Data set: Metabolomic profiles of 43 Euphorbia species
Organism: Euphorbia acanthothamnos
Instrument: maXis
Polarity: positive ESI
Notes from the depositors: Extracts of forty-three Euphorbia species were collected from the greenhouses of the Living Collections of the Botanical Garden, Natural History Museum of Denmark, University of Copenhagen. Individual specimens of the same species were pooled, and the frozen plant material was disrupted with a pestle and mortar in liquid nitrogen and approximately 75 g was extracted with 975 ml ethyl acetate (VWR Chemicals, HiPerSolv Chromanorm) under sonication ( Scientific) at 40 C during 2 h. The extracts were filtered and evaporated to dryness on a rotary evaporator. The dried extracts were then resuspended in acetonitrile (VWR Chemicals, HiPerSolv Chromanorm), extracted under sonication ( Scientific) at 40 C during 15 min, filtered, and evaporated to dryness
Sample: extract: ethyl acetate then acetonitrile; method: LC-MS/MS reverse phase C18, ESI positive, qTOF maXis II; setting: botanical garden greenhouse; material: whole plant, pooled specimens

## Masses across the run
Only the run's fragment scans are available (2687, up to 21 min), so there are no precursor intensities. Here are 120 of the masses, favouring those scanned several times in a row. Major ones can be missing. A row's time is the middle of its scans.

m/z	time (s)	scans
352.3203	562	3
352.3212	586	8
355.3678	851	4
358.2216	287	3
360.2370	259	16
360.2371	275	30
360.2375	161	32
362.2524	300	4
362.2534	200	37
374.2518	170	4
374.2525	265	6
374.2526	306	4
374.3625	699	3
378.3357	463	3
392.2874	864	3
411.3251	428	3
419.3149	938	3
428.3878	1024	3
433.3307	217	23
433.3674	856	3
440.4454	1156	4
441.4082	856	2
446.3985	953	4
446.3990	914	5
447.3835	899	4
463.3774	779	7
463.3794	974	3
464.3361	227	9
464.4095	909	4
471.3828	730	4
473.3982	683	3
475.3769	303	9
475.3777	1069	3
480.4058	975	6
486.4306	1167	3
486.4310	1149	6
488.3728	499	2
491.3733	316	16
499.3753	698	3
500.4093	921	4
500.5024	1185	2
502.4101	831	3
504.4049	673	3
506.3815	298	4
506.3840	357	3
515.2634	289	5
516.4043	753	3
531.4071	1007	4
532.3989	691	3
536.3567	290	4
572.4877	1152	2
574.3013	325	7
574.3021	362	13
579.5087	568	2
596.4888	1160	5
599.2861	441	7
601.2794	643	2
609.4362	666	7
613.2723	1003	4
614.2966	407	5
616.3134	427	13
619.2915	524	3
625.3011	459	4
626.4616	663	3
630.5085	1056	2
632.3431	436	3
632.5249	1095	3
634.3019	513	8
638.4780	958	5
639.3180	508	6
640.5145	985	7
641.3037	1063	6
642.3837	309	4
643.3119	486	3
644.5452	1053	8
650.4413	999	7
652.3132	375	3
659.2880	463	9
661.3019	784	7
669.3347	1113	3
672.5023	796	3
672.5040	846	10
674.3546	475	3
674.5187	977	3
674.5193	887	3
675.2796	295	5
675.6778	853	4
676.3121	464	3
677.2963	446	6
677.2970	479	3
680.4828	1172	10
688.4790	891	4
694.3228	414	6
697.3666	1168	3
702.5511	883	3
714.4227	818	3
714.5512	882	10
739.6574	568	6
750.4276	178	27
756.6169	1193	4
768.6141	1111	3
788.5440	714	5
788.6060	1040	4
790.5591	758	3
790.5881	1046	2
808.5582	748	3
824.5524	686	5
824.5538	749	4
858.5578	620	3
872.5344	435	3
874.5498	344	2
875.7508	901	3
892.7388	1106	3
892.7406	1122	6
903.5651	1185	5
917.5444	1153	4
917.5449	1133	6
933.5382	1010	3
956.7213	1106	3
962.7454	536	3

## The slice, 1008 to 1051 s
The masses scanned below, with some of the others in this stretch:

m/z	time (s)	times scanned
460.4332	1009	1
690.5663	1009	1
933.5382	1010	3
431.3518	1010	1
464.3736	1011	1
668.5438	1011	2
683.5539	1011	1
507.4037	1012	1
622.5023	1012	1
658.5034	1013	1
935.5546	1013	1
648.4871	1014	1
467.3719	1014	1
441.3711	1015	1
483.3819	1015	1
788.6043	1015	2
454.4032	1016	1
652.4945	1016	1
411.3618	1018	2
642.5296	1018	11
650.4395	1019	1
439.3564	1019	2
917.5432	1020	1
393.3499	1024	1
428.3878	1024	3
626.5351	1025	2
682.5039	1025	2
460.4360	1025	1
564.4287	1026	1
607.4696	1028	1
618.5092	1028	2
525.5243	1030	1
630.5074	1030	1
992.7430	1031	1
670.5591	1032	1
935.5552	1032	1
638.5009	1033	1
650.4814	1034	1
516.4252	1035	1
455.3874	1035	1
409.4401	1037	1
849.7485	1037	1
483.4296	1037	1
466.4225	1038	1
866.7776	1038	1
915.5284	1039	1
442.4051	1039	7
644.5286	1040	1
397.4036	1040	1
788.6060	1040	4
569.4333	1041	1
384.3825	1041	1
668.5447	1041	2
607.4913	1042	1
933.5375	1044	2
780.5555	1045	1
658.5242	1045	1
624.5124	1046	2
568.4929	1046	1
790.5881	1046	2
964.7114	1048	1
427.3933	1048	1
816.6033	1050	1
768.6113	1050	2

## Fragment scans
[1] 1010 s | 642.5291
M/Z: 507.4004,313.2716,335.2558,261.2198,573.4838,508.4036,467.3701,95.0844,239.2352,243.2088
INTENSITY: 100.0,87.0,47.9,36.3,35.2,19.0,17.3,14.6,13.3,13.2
Tentative composition C37H72NO7+. Estimated probability 0.56.
Assigned peaks: m/z 467.3701 C28H51O5+; m/z 335.2558 C21H35O3+; m/z 313.2716 C19H37O3+; m/z 261.2198 C18H29O+; m/z 243.2088 C18H27+; m/z 239.2352 C16H31O+; m/z 95.0844 C7H11+

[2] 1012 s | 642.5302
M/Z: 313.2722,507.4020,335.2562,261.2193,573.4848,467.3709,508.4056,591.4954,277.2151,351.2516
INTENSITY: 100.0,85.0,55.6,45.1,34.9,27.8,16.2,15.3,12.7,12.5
Tentative composition C37H72NO7+.
Assigned peaks: m/z 467.3709 C28H51O5+; m/z 351.2516 C21H35O4+; m/z 335.2562 C21H35O3+; m/z 313.2722 C19H37O3+; m/z 277.2151 C18H29O2+; m/z 261.2193 C18H29O+

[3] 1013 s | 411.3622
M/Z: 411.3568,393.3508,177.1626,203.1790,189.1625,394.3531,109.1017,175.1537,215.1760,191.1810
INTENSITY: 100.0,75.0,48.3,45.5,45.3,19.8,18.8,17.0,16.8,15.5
Formula candidates: C29H47O+, score 0.91. Under C29H47O+: assigned ions: 393.3508 C29H45+, 203.1790 C15H23+, 189.1625 C14H21+, 177.1626 C13H21+. Mass differences fit H2O to 393.3508.

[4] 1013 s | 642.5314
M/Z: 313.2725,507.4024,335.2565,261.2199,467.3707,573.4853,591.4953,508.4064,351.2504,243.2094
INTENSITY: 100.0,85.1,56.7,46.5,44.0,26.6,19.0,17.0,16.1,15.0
Tentative composition C37H72NO7+. This scan alone may not settle the call. Estimated probability 0.64.
Assigned peaks: m/z 467.3707 C28H51O5+; m/z 351.2504 C21H35O4+; m/z 335.2565 C21H35O3+; m/z 313.2725 C19H37O3+; m/z 261.2199 C18H29O+; m/z 243.2094 C18H27+

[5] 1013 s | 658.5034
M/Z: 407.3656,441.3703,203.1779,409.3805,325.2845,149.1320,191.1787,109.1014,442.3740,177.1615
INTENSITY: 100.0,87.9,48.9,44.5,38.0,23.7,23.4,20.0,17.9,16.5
Ion C40H68NO6+, likely [M+NH4]+ of C40H64O6; structure open. Estimated probability 0.94.
Assigned peaks: m/z 441.3703 C30H49O2+; m/z 409.3805 C30H49+; m/z 407.3656 C30H47+; m/z 203.1779 C15H23+; m/z 191.1787 C14H23+; m/z 149.1320 C11H17+; m/z 109.1014 C8H13+

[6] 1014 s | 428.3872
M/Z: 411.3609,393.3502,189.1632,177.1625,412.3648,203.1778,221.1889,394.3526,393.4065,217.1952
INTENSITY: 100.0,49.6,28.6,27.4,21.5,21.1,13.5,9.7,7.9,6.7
Composition C29H50NO+; not identified further. Estimated probability 1.00.
Assigned peaks: m/z 411.3609 C29H47O+ (loss of NH3); m/z 393.3502 C29H45+ (loss of H2O + NH3); m/z 221.1889 C15H25O+; m/z 203.1778 C15H23+; m/z 189.1632 C14H21+; m/z 177.1625 C13H21+

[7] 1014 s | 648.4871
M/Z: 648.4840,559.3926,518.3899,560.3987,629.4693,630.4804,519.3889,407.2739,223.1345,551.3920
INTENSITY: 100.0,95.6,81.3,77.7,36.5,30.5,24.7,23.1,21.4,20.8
Unassigned.

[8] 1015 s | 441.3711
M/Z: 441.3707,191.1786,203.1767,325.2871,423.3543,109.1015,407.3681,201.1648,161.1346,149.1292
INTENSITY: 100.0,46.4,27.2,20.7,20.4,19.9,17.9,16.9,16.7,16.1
Composition C30H49O2+; not identified further. This scan alone may not settle the call.

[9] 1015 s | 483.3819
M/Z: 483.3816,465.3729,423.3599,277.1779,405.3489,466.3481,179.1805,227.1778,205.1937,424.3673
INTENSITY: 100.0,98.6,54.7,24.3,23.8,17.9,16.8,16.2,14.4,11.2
Composition C32H51O3+; not identified further. Estimated probability 0.97.
Assigned peaks: m/z 483.3816 precursor; m/z 424.3673 C30H48O+•; m/z 423.3599 C30H47O+ (loss of C2H4O2); m/z 405.3489 C30H45+ (loss of C2H6O3); m/z 277.1779 C17H25O3+; m/z 227.1778 C17H23+; m/z 205.1937 C15H25+

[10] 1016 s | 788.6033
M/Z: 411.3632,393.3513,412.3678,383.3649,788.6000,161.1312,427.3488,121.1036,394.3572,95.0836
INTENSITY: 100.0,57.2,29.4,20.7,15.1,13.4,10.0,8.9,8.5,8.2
No annotation.

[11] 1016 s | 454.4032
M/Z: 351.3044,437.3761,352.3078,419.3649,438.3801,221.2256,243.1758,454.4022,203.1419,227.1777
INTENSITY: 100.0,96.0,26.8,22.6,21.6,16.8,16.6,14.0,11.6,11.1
Tentative composition C31H52NO+.

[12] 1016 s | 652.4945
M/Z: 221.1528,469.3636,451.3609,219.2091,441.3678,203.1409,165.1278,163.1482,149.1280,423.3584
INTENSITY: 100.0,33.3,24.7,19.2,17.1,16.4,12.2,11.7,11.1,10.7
Low-mass fragments fit 149.1280 C6H17N2O2+.

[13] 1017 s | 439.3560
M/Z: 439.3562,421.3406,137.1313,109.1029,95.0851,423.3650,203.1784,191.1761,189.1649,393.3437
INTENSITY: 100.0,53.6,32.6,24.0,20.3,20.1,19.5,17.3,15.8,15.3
Composition C30H47O2+; not identified further.

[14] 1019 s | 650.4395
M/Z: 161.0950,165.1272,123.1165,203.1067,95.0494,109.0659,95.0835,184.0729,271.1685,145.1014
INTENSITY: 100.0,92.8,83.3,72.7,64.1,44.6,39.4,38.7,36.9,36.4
Low-mass fragments fit 123.1165 C9H15+.

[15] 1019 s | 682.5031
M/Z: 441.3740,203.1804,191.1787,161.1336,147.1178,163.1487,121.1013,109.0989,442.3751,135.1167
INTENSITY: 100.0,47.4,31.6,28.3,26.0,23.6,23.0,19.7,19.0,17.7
No confident match or formula.

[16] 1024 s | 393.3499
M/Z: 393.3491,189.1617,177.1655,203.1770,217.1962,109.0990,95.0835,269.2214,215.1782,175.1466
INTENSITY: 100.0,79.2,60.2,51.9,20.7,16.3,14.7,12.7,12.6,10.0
Tentative composition C29H45+.

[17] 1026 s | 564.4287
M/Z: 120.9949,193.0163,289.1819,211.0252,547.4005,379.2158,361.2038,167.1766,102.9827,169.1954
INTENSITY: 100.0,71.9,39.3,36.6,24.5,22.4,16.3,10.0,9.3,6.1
Ion C30H62NO6S+, likely [M+NH4]+ of C30H58O6S; structure open. Estimated probability 0.96.
Candidates for C30H58O6S [M+NH4]+, with the chance of each: Propanoic acid, 3,3'-sulfonylbis-, didodecyl ester, CCCCCCCCCCCCOC(=O)CCS(=O)(=O)CCC(=O)OCCCCCCCCCCCC: 0.50; CC(C)CCCCCCCCCOC(=O)CCS(=O)(=O)CCC(=O)OCCCCCCCCCC(C)C (in silico): 0.04; none of these: 0.46
Assigned peaks: m/z 547.4005 C30H59O6S+ (loss of NH3); m/z 289.1819 C15H29O3S+; m/z 211.0252 C6H11O6S+; m/z 120.9949 C3H5O3S+

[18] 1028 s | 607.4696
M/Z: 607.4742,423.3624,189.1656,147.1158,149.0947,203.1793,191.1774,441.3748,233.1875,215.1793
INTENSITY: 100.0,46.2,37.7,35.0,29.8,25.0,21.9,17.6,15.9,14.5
Low-mass fragments fit 147.1158 C11H15+.

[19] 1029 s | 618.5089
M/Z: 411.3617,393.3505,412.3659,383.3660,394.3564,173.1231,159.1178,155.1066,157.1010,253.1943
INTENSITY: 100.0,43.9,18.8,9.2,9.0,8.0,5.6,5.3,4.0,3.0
Tentative composition C38H68NO5+.

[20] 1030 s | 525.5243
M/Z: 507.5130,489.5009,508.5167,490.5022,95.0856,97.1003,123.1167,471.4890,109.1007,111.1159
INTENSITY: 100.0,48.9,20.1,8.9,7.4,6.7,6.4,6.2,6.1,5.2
Ion C34H69O3+, likely [M+H]+ of C34H68O3; structure open.

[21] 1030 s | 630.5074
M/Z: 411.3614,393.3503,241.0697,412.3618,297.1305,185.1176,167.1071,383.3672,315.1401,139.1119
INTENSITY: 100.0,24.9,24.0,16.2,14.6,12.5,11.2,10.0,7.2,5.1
Ion C39H68NO5+, likely [M+NH4]+ of C39H64O5; structure open.

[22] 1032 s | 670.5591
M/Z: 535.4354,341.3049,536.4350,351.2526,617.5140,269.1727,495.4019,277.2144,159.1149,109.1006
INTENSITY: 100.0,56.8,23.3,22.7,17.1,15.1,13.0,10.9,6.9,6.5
Tentative composition C39H76NO7+. This scan alone may not settle the call.

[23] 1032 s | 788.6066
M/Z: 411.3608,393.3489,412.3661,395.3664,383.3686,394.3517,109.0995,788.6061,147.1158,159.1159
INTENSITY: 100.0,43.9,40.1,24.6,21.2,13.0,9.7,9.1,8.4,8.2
Low-mass fragments fit 159.1159 C12H15+, 147.1158 C11H15+.

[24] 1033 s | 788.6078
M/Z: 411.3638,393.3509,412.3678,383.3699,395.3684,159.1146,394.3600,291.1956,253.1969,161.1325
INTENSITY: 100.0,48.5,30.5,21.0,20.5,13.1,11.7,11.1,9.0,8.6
Unknown.

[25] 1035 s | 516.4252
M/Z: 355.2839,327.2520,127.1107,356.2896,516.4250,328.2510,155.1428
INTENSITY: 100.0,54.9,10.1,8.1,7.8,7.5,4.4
Composition C29H58NO6+; not identified further.

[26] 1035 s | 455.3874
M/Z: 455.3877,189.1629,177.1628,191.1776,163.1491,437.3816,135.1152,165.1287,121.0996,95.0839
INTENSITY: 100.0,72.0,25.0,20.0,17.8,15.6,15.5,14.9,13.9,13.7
Composition C31H51O2+; not identified further. Estimated probability 0.98.
Candidates for C31H50O2 [M+H]+, with the chance of each: CC(=O)C12CCC(C)C(C)C1C1=CCC3C4(C)CCC(O)C(C)(C)C4CCC3(C)C1(C)CC2: 0.18; C=C(C)C1CCC2(C(C)=O)CCC3(C)C(CCC4C5(C)CCC(O)C(C)(C)C5CCC43C)C12: 0.15; CC(=O)C12CCC(C)(C)CC1C1=CCC3C4(C)CCC(O)C(C)(C)C4CCC3(C)C1(C)CC2: 0.10; none of these: 0.57
Assigned peaks: m/z 455.3877 precursor; m/z 191.1776 C14H23+; m/z 189.1629 C14H21+; m/z 177.1628 C13H21+; m/z 135.1152 C10H15+; m/z 95.0839 C7H11+

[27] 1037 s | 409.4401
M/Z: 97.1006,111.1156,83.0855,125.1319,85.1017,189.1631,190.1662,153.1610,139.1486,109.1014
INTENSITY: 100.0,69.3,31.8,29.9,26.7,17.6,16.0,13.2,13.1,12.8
Ion C28H57O+, likely [M+H]+ of C28H56O; structure open. Estimated probability 0.87.
Assigned peaks: m/z 125.1319 C9H17+; m/z 111.1156 C8H15+; m/z 109.1014 C8H13+; m/z 97.1006 C7H13+; m/z 83.0855 C6H11+

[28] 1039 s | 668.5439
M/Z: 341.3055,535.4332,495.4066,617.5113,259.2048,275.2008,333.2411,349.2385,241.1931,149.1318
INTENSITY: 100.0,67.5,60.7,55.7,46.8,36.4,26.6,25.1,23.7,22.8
Composition C39H74NO7+; not identified further.

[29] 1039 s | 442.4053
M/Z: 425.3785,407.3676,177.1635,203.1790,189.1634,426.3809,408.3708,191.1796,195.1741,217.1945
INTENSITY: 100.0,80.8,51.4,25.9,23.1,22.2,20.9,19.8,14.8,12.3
Mass differences fit H2O + NH3 to 407.3676.

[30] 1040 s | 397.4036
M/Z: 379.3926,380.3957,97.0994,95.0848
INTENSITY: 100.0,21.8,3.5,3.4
Ion C26H53O2+, likely [M+H]+ of C26H52O2; structure open. Estimated probability 0.99. Class: Fatty Acyls.
Candidates for C26H52O2 [M+H]+, with the chance of each: CCCCCCCCCCCCCCCCCCCC(=O)CCCCCCO (in silico): 0.07; CCCCCCCCCCCCCCCCCCCC(=O)CC(O)CCCC (in silico): 0.03; none of these: 0.90
Assigned peaks: m/z 379.3926 C26H51O+ (loss of H2O)

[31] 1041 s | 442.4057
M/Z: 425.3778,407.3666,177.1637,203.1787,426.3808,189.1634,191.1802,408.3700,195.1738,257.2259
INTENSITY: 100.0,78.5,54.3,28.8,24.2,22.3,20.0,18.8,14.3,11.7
Mass differences fit NH3 to 425.3778, H2O + NH3 to 407.3666.

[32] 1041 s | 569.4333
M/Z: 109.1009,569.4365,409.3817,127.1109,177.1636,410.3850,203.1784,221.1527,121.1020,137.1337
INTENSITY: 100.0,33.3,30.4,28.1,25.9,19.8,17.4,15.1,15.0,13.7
Ion C40H57O2+, likely [M+H]+ of C40H56O2; structure open. Estimated probability 0.84. Class: Prenol lipids. This scan alone may not settle the call.
Candidates for C40H56O2 [M+H]+, with the chance of each: Zeaxanthin, CC(C=CC=C(C)C=CC1=C(C)CC(O)CC1(C)C)=CC=CC=C(C)C=CC=C(C)C=CC1=C(C)CC(O)CC1(C)C: 0.26; CC(C=CC=C(C)C=CC1=C(C)CCCC1(C)C)=CC=CC=C(C)C=CC=C(C)C1=CC2C(C)(C)CC(O)CC2(C)O1: 0.04; Cryptocapsin, CC(C=CC=C(C)C=CC(=O)C1(C)CC(O)CC1(C)C)=CC=CC=C(C)C=CC=C(C)C=CC1=C(C)CCCC1(C)C: 0.03; none of these: 0.67
Assigned peaks: m/z 569.4365 precursor; m/z 409.3817 C30H49+; m/z 221.1527 C14H21O2+; m/z 203.1784 C15H23+; m/z 177.1636 C13H21+; m/z 127.1109 C8H15O+; m/z 109.1009 C8H13+

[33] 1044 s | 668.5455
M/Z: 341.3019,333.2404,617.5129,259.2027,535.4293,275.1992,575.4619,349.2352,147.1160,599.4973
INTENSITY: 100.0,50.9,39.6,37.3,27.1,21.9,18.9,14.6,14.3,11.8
Tentative composition C39H74NO7+.
Assigned peaks: m/z 575.4619 C36H63O5+; m/z 349.2352 C21H33O4+; m/z 341.3019 C21H41O3+; m/z 333.2404 C21H33O3+; m/z 275.1992 C18H27O2+; m/z 147.1160 C11H15+

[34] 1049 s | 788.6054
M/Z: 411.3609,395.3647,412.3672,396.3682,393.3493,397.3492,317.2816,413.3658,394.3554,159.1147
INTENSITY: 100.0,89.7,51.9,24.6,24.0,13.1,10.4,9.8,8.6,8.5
Unknown.

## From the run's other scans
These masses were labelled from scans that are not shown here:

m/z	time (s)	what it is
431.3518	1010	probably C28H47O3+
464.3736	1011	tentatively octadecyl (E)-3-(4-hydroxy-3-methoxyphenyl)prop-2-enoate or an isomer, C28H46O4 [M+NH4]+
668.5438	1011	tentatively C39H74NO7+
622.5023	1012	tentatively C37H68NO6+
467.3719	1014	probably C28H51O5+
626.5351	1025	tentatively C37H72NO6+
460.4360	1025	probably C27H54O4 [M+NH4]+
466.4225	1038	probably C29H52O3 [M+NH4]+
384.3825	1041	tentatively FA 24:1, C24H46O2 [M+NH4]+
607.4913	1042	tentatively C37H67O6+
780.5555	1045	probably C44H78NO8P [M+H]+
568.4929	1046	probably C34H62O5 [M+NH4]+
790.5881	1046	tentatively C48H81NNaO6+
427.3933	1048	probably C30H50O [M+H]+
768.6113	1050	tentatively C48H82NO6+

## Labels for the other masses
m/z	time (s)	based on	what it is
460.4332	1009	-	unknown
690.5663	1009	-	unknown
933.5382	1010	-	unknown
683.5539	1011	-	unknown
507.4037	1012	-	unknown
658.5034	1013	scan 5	probably C40H64O6 [M+NH4]+
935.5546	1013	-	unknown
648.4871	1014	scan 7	unknown
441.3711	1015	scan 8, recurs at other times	probably C30H49O2+ (perhaps background, or a peak's tail)
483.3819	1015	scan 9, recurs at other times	C32H51O3+ (perhaps background, or a peak's tail)
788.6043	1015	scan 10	unknown
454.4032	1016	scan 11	tentatively C31H52NO+
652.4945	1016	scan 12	unknown
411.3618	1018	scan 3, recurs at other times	unknown (perhaps background, or a peak's tail)
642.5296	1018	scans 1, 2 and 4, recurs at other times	tentatively C37H72NO7+ (perhaps background, or a peak's tail)
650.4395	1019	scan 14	unknown
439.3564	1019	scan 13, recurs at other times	probably C30H47O2+ (perhaps background, or a peak's tail)
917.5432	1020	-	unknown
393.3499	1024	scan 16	tentatively C29H45+
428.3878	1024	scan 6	C29H50NO+
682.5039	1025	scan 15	unknown
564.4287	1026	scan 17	probably C30H58O6S [M+NH4]+
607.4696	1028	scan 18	unknown
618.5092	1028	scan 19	tentatively C38H68NO5+
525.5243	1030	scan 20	probably C34H68O3 [M+H]+
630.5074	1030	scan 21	probably C39H64O5 [M+NH4]+
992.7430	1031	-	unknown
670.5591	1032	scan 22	tentatively C39H76NO7+
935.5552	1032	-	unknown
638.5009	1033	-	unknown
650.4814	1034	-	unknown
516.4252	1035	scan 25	probably C29H58NO6+
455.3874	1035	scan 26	C31H51O2+
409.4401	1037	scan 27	probably C28H56O [M+H]+
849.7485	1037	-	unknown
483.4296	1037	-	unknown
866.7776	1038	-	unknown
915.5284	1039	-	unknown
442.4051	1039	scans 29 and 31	unknown
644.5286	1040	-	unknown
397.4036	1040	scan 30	probably C26H52O2 [M+H]+
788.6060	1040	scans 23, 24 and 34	unknown
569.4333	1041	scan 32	probably C40H56O2 [M+H]+
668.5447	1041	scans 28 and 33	probably C39H74NO7+
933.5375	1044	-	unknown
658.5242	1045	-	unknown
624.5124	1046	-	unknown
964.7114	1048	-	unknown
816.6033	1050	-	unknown